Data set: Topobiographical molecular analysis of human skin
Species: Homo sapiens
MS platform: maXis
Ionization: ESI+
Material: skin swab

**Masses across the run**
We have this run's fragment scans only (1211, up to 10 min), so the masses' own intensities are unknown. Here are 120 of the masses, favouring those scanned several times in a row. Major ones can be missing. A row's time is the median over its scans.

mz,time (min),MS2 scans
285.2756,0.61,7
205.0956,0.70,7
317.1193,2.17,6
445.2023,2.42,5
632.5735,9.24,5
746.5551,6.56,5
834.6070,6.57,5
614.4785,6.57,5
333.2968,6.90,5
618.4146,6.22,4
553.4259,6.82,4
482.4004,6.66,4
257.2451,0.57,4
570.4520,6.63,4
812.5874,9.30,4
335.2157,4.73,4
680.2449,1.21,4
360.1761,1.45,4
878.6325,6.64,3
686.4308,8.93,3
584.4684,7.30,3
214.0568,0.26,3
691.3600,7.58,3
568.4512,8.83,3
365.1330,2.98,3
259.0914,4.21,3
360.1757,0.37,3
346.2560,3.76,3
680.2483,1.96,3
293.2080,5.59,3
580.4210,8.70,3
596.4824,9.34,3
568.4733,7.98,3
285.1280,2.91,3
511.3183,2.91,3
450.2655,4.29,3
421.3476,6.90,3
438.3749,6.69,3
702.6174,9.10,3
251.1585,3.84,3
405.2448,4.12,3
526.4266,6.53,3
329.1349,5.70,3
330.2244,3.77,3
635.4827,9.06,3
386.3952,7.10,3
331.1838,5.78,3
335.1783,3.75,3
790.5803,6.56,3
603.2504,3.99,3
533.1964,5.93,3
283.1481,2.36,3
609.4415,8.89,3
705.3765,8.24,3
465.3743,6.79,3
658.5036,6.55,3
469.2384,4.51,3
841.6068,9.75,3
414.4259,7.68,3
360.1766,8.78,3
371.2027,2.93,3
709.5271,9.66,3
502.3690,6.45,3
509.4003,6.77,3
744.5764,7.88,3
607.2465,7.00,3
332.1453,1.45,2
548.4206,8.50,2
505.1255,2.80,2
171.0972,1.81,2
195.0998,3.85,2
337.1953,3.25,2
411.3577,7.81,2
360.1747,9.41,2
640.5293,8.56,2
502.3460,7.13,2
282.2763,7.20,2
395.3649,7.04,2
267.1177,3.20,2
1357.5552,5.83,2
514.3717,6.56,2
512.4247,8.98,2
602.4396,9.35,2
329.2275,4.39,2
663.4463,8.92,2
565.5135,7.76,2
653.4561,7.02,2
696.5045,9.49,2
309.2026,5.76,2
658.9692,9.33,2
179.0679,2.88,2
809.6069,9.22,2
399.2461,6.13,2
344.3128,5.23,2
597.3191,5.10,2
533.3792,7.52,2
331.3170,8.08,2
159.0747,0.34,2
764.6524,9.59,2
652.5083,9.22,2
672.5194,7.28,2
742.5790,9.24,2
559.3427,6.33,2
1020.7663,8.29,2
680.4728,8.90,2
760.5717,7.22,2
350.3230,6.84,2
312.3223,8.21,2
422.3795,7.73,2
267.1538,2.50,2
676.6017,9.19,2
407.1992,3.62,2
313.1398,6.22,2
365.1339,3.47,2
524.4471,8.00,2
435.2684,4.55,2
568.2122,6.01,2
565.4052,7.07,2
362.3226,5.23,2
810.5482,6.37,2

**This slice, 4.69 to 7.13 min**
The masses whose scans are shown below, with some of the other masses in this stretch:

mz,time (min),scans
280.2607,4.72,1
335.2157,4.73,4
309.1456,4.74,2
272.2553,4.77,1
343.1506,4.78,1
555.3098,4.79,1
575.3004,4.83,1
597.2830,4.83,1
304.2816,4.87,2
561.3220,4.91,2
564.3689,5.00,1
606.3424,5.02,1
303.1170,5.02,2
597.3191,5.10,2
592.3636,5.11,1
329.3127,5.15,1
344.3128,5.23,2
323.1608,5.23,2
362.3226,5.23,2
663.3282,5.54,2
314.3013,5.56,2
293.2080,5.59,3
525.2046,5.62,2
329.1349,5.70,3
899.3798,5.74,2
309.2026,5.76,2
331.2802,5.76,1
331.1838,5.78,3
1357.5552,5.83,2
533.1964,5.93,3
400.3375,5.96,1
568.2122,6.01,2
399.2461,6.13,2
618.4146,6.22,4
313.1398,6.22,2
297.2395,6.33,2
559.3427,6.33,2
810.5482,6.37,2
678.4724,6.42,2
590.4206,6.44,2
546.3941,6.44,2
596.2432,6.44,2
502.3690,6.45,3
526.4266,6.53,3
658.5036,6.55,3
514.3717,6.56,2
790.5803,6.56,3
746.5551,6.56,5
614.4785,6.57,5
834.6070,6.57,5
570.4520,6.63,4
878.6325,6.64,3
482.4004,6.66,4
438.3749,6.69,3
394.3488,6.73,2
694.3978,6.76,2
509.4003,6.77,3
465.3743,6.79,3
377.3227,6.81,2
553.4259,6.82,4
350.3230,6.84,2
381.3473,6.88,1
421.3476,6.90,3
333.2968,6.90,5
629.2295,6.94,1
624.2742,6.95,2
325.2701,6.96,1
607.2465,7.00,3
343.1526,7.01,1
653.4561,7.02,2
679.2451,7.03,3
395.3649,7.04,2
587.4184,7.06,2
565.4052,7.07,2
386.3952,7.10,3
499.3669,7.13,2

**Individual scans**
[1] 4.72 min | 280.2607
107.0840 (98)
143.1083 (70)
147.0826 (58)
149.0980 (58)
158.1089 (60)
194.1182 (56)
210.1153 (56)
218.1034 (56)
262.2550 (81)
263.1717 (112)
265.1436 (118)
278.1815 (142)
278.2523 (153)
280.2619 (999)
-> Ion formula probably C18H34NO+. A better scan would help confirm this.

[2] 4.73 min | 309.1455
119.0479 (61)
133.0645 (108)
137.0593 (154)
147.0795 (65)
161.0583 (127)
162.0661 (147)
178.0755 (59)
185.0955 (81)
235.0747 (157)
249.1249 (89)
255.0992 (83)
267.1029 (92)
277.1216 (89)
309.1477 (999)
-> Ion formula probably C20H21O3+. A better scan would help confirm this. (p = 0.66).
Peaks: 309.1477: C20H21O3+ precursor | 277.1216: C19H17O2+ (CH4O lost) | 267.1029: C17H15O3+ (C3H6 lost) | 255.0992: C16H15O3+ (C4H6 lost) | 249.1249: C18H17O+ (C2H4O2 lost) | 235.0747: C16H11O2+ (C4H10O lost) | 185.0955: C13H13O+ (C7H8O2 lost) | 161.0583: C10H9O2+ (C10H12O lost) | 147.0795: C10H11O+ (C10H10O2 lost) | 137.0593: C8H9O2+ (C12H12O lost) | 133.0645: C9H9O+ (C11H12O2 lost) | 119.0479: C8H7O+ (C12H14O2 lost)

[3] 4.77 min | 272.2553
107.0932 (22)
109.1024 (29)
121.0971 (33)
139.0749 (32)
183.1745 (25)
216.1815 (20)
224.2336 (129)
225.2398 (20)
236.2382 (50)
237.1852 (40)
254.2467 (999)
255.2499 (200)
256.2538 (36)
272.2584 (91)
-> Ion formula probably C16H34NO2+. A better scan would help confirm this. (p = 0.82).
Peaks: 272.2584: C16H34NO2+ precursor | 254.2467: C16H32NO+ (H2O lost) | 236.2382: C16H30N+ (2 H2O lost) | 224.2336: C15H30N+ (CH4O2 lost)

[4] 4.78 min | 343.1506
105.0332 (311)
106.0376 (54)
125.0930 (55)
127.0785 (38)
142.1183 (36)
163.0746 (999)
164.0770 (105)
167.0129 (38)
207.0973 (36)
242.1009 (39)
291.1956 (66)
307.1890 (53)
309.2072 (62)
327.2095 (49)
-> [M+H]+ of C20H22O5; best candidate, uncertain: Di(propylene glycol) dibenzoate, CC(COCC(C)OC(=O)c1ccccc1)OC(=O)c1ccccc1. (p = 0.51).
Peaks: 163.0746: C10H11O2+ (C10H12O3 lost) | 105.0332: C7H5O+
Possible structures for C20H22O5 [M+H]+ (probability): 0.51 Di(propylene glycol) dibenzoate, CC(COCC(C)OC(=O)c1ccccc1)OC(=O)c1ccccc1 | 0.11 2-(2-benzoyloxypropoxy)propyl benzoate, CC(COC(=O)c1ccccc1)OCC(C)OC(=O)c1ccccc1 | 0.07 3-(3-benzoyloxypropoxy)propyl benzoate, O=C(OCCCOCCCOC(=O)c1ccccc1)c1ccccc1 | 0.31 not listed

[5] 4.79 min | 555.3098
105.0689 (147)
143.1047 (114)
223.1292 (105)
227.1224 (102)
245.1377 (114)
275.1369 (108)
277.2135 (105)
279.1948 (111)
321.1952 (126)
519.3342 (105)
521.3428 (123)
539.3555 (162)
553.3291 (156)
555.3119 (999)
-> Ion formula probably C27H48NaO10+. Another ion of the same compound would help confirm this.

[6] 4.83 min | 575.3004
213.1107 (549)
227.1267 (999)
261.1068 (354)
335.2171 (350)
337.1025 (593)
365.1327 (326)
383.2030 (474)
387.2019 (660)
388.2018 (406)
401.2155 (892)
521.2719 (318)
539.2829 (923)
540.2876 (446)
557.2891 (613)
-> Ion formula probably C28H47O12+.
Peaks: 557.2891: C28H45O11+ (H2O lost) | 539.2829: C28H43O10+ (2 H2O lost) | 521.2719: C28H41O9+ (3 H2O lost) | 401.2155: C20H33O8+ (C8H14O4 lost) | 387.2019: C19H31O8+ (C9H16O4 lost) | 383.2030: C20H31O7+ (C8H16O5 lost) | 335.2171: C20H31O4+ | 227.1267: C12H19O4+ | 213.1107: C11H17O4+

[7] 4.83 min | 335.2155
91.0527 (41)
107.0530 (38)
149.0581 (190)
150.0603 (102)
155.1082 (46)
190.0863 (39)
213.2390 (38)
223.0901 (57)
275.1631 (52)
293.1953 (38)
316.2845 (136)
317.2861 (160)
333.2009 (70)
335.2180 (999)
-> Ion formula probably C18H32NaO4+. Another ion of the same compound would help confirm this.

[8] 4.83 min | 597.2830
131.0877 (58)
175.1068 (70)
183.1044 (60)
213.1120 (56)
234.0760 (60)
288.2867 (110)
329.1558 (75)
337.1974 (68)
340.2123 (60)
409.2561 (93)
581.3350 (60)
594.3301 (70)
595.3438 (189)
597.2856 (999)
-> Composition C28H46NaO12+; not identified further. Another ion of the same compound would help confirm this.

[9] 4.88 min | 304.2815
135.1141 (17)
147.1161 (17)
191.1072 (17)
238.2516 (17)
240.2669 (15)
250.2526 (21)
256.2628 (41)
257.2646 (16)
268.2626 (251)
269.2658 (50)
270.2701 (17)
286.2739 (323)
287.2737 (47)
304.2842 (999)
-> Ion formula probably C17H38NO3+. (p = 0.78).
Peaks: 304.2842: C17H38NO3+ precursor | 286.2739: C17H36NO2+ (H2O lost) | 268.2626: C17H34NO+ (2 H2O lost) | 256.2628: C16H34NO+ (CH4O2 lost) | 250.2526: C17H32N+ (3 H2O lost) | 240.2669: C16H34N+ (CH2O2 + H2O lost) | 238.2516: C16H32N+ | 147.1161: C11H15+

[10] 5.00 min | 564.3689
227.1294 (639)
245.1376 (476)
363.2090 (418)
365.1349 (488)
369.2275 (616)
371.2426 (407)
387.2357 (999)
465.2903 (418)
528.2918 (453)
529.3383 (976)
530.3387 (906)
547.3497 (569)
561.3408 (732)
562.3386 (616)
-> Ion formula probably C28H54NO10+. A better scan would help confirm this. (p = 0.88).
Peaks: 547.3497: C28H51O10+ (NH3 lost) | 529.3383: C28H49O9+ (H2O + NH3 lost) | 387.2357: C20H35O7+ (C8H19NO3 lost) | 371.2426: C20H35O6+ (C8H19NO4 lost) | 245.1376: C12H21O5+

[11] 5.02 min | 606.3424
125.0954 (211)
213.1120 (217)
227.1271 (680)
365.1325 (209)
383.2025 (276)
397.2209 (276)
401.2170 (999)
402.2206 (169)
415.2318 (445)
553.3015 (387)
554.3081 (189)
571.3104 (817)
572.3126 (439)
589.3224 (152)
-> Composition C29H52NO12+; not identified further. (p = 0.98). Likely class: Glycerolipids.
Peaks: 589.3224: C29H49O12+ (NH3 lost) | 571.3104: C29H47O11+ (H2O + NH3 lost) | 554.3081: C25H48NO12+ (C4H4 lost) | 553.3015: C29H45O10+ (2 H2O + NH3 lost) | 415.2318: C21H35O8+ (C8H17NO4 lost) | 401.2170: C20H33O8+ | 397.2209: C21H33O7+ | 383.2025: C20H31O7+ | 227.1271: C12H19O4+ | 213.1120: C11H17O4+ | 125.0954: C8H13O+

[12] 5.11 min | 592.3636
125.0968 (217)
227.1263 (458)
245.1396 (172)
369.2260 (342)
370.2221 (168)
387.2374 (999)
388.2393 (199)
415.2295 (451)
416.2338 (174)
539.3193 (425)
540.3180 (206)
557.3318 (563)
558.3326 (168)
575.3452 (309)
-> Composition C29H54NO11+; not identified further. (p = 0.96).
Peaks: 575.3452: C29H51O11+ (NH3 lost) | 557.3318: C29H49O10+ (H2O + NH3 lost) | 540.3180: C28H46NO9+ | 539.3193: C29H47O9+ (2 H2O + NH3 lost) | 415.2295: C21H35O8+ (C8H19NO3 lost) | 387.2374: C20H35O7+ | 370.2221: C19H32NO6+ | 369.2260: C20H33O6+ | 227.1263: C12H19O4+ | 125.0968: C8H13O+

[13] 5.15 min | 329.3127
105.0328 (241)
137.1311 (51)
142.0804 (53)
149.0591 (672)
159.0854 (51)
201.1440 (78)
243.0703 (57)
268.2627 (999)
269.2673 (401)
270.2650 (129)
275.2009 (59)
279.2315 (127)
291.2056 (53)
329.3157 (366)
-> Ion formula probably C19H41N2O2+. A better scan would help confirm this. (p = 0.72).
Peaks: 329.3157: C19H41N2O2+ precursor | 268.2627: C17H34NO+ (C2H7NO lost) | 137.1311: C10H17+
Possible structures for C19H40N2O2 [M+H]+ (probability): 0.35 N,N-dimethyl-3-(tetradecanoylamino)propan-1-amine oxide, CCCCCCCCCCCCCC(=O)NCCC[N+](C)(C)[O-] | 0.65 not listed

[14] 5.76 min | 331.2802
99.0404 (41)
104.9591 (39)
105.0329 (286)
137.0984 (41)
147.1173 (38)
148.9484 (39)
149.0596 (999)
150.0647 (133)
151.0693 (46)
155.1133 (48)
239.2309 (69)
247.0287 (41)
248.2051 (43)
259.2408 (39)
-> Ion formula probably C19H39O4+. A better scan would help confirm this.

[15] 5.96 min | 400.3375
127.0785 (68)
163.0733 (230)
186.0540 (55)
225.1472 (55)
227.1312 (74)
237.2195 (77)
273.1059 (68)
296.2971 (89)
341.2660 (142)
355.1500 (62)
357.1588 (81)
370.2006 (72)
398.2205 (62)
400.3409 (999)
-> Ion formula probably C23H46NO4+. A better scan would help confirm this.

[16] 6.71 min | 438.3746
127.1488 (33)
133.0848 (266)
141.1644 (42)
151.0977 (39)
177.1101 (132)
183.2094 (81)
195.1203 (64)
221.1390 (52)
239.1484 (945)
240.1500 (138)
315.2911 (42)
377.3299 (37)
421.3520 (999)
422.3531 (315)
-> Ion formula probably C23H52NO6+. (p = 0.53).
Peaks: 421.3520: C23H49O6+ (NH3 lost) | 239.1484: C10H23O6+ (C13H29N lost) | 195.1203: C8H19O5+ | 183.2094: C13H27+ | 141.1644: C10H21+
Possible structures for C23H48O6 [M+NH4]+ (probability): 0.23 2-[2-[2-[2-(2-tridecoxyethoxy)ethoxy]ethoxy]ethoxy]ethanol, CCCCCCCCCCCCCOCCOCCOCCOCCOCCO | 0.77 not listed

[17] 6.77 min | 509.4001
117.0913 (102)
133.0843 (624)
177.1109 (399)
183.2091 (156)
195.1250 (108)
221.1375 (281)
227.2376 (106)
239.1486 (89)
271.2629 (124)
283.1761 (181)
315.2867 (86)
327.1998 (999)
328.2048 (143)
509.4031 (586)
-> Ion C27H57O8+, likely [M+H]+ of C27H56O8; structure open. A better scan would help confirm this. (p = 0.77).
Peaks: 509.4031: C27H57O8+ precursor | 327.1998: C14H31O8+ (C13H26 lost) | 315.2867: C19H39O3+ (C8H18O5 lost) | 283.1761: C12H27O7+ | 271.2629: C17H35O2+ | 239.1486: C10H23O6+ | 227.2376: C15H31O+ | 183.2091: C13H27+ | 117.0913: C6H13O2+
Possible structures for C27H56O8 [M+H]+ (probability): 0.20 CCCCCCCCCCCCCOCCOCCOCCOCCOCCOCCOCCO | 0.08 CC(C)CCCCCCCCCCOCCOCCOCCOCCOCCOCCOCCO | 0.72 not listed

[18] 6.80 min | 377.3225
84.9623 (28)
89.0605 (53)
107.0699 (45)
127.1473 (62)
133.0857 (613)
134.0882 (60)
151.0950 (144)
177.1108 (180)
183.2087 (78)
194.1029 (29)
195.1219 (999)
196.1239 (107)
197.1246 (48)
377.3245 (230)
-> Ion formula probably C21H45O5+. (p = 0.69).
Peaks: 377.3245: C21H45O5+ precursor | 195.1219: C8H19O5+ (C13H26 lost) | 183.2087: C13H27+ (C8H18O5 lost) | 151.0950: C6H15O4+ | 127.1473: C9H19+ | 107.0699: C4H11O3+
Possible structures for C21H44O5 [M+H]+ (probability): 0.13 2-[2-[2-(2-tridecoxyethoxy)ethoxy]ethoxy]ethanol, CCCCCCCCCCCCCOCCOCCOCCOCCO | 0.87 not listed

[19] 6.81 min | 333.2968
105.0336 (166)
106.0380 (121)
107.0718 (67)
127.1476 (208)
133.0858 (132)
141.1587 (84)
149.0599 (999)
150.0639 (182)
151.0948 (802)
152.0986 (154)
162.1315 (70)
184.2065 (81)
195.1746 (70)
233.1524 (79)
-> Composition C19H41O4+; not identified further. A better scan would help confirm this.

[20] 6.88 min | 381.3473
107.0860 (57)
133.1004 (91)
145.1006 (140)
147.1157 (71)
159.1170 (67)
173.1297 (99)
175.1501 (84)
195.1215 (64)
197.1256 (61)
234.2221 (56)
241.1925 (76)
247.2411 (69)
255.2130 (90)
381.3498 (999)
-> Ion formula probably C28H45+. A better scan would help confirm this. (p = 0.74).
Peaks: 381.3498: C28H45+ precursor | 247.2411: C18H31+ (C10H14 lost) | 241.1925: C18H25+ (C10H20 lost) | 173.1297: C13H17+ | 159.1170: C12H15+ | 147.1157: C11H15+ | 145.1006: C11H13+ | 133.1004: C10H13+ | 107.0860: C8H11+

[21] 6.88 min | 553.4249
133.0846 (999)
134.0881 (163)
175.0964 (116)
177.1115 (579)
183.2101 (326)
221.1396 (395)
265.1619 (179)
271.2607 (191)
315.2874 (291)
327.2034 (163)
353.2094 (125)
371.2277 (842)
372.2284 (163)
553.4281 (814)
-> Ion formula probably C29H61O9+. A better scan would help confirm this. (p = 0.76).
Peaks: 553.4281: C29H61O9+ precursor | 371.2277: C16H35O9+ (C13H26 lost) | 315.2874: C19H39O3+ | 271.2607: C17H35O2+ | 265.1619: C12H25O6+ | 221.1396: C10H21O5+ | 183.2101: C13H27+ | 177.1115: C8H17O4+ | 175.0964: C8H15O4+ | 133.0846: C6H13O3+

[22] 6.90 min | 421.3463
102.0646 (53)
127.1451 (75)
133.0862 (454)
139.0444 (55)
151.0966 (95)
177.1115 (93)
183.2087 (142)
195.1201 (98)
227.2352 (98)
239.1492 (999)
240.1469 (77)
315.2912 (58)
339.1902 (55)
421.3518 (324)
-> Ion C23H49O6+, likely [M+H]+ of C23H48O6; structure open. (p = 0.73).
Peaks: 421.3518: C23H49O6+ precursor | 315.2912: C19H39O3+ (C4H10O3 lost) | 239.1492: C10H23O6+ (C13H26 lost) | 227.2352: C15H31O+ (C8H18O5 lost) | 195.1201: C8H19O5+ | 183.2087: C13H27+ | 151.0966: C6H15O4+
Possible structures for C23H48O6 [M+H]+ (probability): 0.20 2-[2-[2-[2-(2-tridecoxyethoxy)ethoxy]ethoxy]ethoxy]ethanol, CCCCCCCCCCCCCOCCOCCOCCOCCOCCO | 0.06 CC(C)CCCCCCCCCCOCCOCCOCCOCCOCCO | 0.74 not listed

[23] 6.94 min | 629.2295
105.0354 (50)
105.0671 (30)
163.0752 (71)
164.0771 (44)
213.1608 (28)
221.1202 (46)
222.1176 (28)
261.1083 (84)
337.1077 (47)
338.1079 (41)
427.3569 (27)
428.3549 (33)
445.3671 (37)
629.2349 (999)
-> Ion formula probably C34H38NaO10+. Another ion of the same compound would help confirm this.

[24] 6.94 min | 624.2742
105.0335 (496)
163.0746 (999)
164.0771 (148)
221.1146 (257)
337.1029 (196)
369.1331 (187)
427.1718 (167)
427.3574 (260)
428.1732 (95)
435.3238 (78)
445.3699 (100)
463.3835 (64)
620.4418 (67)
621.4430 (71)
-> Ion C34H42NO10+, likely [M+NH4]+ of C34H38O10; structure open. A better scan would help confirm this. (p = 0.79).
Peaks: 427.1718: C24H27O7+ (C10H15NO3 lost) | 369.1331: C21H21O6+ | 221.1146: C13H17O3+ | 163.0746: C10H11O2+ | 105.0335: C7H5O+

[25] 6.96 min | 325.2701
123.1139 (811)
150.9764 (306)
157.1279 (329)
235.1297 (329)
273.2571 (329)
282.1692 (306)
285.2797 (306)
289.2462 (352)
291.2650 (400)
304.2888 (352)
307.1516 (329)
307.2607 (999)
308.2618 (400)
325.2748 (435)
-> Ion formula probably C20H37O3+. A better scan would help confirm this.

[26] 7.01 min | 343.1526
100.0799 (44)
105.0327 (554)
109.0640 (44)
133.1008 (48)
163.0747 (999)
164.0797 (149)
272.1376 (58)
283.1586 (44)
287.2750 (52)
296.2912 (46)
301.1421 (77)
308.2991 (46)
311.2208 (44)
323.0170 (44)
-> Ion C20H23O5+, likely [M+H]+ of C20H22O5; structure open. A better scan would help confirm this. (p = 0.80).
Peaks: 301.1421: C18H21O4+ (C2H2O lost) | 163.0747: C10H11O2+ (C10H12O3 lost) | 133.1008: C10H13+ | 109.0640: C7H9O+ | 105.0327: C7H5O+
Possible structures for C20H22O5 [M+H]+ (probability): 0.30 Di(propylene glycol) dibenzoate, CC(COCC(C)OC(=O)c1ccccc1)OC(=O)c1ccccc1 | 0.17 2-(2-benzoyloxypropoxy)propyl benzoate, CC(COC(=O)c1ccccc1)OCC(C)OC(=O)c1ccccc1 | 0.10 3-(3-benzoyloxypropoxy)propyl benzoate, O=C(OCCCOCCCOC(=O)c1ccccc1)c1ccccc1 | 0.03 3-(2-benzoyloxypropoxy)propyl benzoate, CC(COCCCOC(=O)c1ccccc1)OC(=O)c1ccccc1 | 0.40 not listed

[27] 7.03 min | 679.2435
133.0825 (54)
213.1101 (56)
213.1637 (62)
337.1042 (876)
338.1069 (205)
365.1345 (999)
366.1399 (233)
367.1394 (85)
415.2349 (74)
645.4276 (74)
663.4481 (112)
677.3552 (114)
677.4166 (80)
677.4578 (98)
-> Ion formula probably C35H35N8O5S+. (p = 0.58).
Possible structures for C35H34N8O5S [M+H]+ (probability): 0.20 [C-]#[N+]C(=Cc1cc2c(s1)-c1ccc(N(C)CCOC(=O)NCc3ccc(COc4nc(N)nc5nc[nH]c45)cc3)cc1C2(C)C)C(=O)OC | 0.10 COC(=O)C(C#N)=Cc1cc2c(s1)-c1ccc(N(C)CCOC(=O)NCc3ccc(COc4nc(N)nc5nc[nH]c45)cc3)cc1C2(C)C | 0.70 not listed

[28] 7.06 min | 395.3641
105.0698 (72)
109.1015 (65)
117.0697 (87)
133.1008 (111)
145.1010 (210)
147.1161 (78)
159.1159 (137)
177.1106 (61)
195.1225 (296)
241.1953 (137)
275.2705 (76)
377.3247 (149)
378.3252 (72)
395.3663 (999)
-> Ion formula probably C29H47+. A better scan would help confirm this. (p = 0.69).
Peaks: 395.3663: C29H47+ precursor | 275.2705: C20H35+ (C9H12 lost) | 241.1953: C18H25+ (C11H22 lost) | 159.1159: C12H15+ | 147.1161: C11H15+ | 145.1010: C11H13+ | 133.1008: C10H13+ | 117.0697: C9H9+ | 109.1015: C8H13+ | 105.0698: C8H9+

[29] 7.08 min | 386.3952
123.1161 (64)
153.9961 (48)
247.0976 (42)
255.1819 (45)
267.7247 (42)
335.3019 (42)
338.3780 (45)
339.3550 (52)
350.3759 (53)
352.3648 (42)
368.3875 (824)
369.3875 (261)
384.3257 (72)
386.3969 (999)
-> Ion formula probably C24H52NO2+. A better scan would help confirm this. (p = 0.78).
Peaks: 386.3969: C24H52NO2+ precursor | 368.3875: C24H50NO+ (H2O lost) | 350.3759: C24H48N+ (2 H2O lost) | 338.3780: C23H48N+ (CH4O2 lost) | 123.1161: C9H15+

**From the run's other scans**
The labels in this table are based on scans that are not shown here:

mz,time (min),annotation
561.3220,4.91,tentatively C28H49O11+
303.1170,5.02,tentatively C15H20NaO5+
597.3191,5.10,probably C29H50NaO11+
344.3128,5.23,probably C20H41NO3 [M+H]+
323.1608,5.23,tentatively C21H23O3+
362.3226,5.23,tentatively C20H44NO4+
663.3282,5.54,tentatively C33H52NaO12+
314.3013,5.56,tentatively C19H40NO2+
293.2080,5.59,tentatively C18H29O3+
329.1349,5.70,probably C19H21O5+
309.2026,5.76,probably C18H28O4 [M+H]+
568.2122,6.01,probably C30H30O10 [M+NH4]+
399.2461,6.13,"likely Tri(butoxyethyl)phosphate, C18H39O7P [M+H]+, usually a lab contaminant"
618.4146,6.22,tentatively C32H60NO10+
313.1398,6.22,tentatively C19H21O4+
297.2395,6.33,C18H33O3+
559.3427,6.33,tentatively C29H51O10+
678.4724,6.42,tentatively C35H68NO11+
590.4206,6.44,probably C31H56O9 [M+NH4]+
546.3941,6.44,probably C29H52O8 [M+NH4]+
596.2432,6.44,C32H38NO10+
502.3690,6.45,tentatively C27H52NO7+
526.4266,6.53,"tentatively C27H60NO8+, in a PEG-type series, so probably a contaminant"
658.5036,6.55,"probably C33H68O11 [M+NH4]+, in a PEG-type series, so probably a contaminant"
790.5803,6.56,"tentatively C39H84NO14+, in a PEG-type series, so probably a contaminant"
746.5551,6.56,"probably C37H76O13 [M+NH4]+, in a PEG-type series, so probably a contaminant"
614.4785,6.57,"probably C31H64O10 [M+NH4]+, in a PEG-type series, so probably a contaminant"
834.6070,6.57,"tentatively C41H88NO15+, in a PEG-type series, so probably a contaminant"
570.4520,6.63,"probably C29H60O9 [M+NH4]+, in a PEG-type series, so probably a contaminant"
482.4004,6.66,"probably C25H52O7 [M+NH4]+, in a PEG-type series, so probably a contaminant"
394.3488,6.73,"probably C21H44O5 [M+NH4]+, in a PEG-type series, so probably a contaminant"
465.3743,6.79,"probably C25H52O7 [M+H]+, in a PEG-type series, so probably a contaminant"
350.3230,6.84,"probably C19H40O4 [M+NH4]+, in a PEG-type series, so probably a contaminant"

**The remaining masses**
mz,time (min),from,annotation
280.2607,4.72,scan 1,tentatively C18H34NO+
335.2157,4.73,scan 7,tentatively C18H32NaO4+
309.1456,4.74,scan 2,tentatively C20H21O3+
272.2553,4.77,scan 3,tentatively C16H34NO2+
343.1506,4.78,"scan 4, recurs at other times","tentatively Di(propylene glycol) dibenzoate, C20H22O5 [M+H]+, usually a lab contaminant (perhaps background, or a peak's tail)"
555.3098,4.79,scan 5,tentatively C27H48NaO10+
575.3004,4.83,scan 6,tentatively C28H47O12+
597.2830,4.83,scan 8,probably C28H46NaO12+
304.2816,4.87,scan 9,tentatively C17H38NO3+
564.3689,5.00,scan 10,tentatively C28H54NO10+
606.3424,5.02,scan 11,C29H52NO12+
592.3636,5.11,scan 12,C29H54NO11+
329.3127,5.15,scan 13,tentatively C19H41N2O2+
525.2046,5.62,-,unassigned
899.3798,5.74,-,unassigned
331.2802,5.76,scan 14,tentatively C19H39O4+
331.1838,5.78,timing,probably [M+Na]+ of the molecule that gives 309.2026 (C18H28O4)
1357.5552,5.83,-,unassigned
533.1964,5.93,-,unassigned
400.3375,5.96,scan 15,tentatively C23H46NO4+
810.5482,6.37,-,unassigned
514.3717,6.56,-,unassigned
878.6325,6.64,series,"likely a PEG-type polymer or detergent, in a series 44.026 Da apart in neutral mass"
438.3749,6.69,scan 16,"tentatively C23H52NO6+, in a PEG-type series, so probably a contaminant"
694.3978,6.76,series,"likely a PEG-type polymer or detergent, in a series 44.026 Da apart in neutral mass"
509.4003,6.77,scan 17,"probably C27H56O8 [M+H]+, in a PEG-type series, so probably a contaminant"
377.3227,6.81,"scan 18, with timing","probably [M+H]+ of the molecule that gives 394.3488 (C21H44O5), in a PEG-type series, so probably a contaminant"
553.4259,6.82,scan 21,"tentatively C29H61O9+, in a PEG-type series, so probably a contaminant"
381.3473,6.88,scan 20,tentatively C28H45+
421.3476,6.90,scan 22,"probably C23H48O6 [M+H]+, in a PEG-type series, so probably a contaminant"
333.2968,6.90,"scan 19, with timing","probably [M+H]+ of the molecule that gives 350.3230 (C19H40O4), in a PEG-type series, so probably a contaminant"
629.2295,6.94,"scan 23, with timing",probably [M+Na]+ of the molecule that gives 624.2742 (C34H38O10)
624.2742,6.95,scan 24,probably C34H38O10 [M+NH4]+
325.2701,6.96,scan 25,tentatively C20H37O3+
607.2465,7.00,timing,probably [M+H]+ of the molecule that gives 624.2742 (C34H38O10)
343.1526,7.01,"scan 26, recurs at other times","probably C20H22O5 [M+H]+ (perhaps background, or a peak's tail)"
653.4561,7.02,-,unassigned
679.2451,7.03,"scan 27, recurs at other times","tentatively C35H35N8O5S+ (perhaps background, or a peak's tail)"
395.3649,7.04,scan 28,tentatively C29H47+
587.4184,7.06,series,"likely a PEG-type polymer or detergent, in a series 44.026 Da apart in neutral mass"
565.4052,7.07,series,"likely a PEG-type polymer or detergent, in a series 44.026 Da apart in neutral mass"
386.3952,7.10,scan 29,tentatively C24H52NO2+
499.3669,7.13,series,"likely a PEG-type polymer or detergent, in a series 44.026 Da apart in neutral mass"

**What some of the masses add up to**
- At 5.76 min, 2 masses probably come from one molecule, C18H28O4: 309.2026 [M+H]+ and 331.1838 [M+Na]+.
- At 6.73 min, 2 masses probably come from one molecule, C21H44O5, in a PEG-type series, so probably a contaminant: 394.3488 [M+NH4]+ and 377.3227 [M+H]+.
- At 6.84 min, 2 masses probably come from one molecule, C19H40O4, in a PEG-type series, so probably a contaminant: 350.3230 [M+NH4]+ and 333.2968 [M+H]+.
- At 6.95 min, 3 masses probably come from one molecule, C34H38O10: 624.2742 [M+NH4]+, 607.2465 [M+H]+ and 629.2295 [M+Na]+.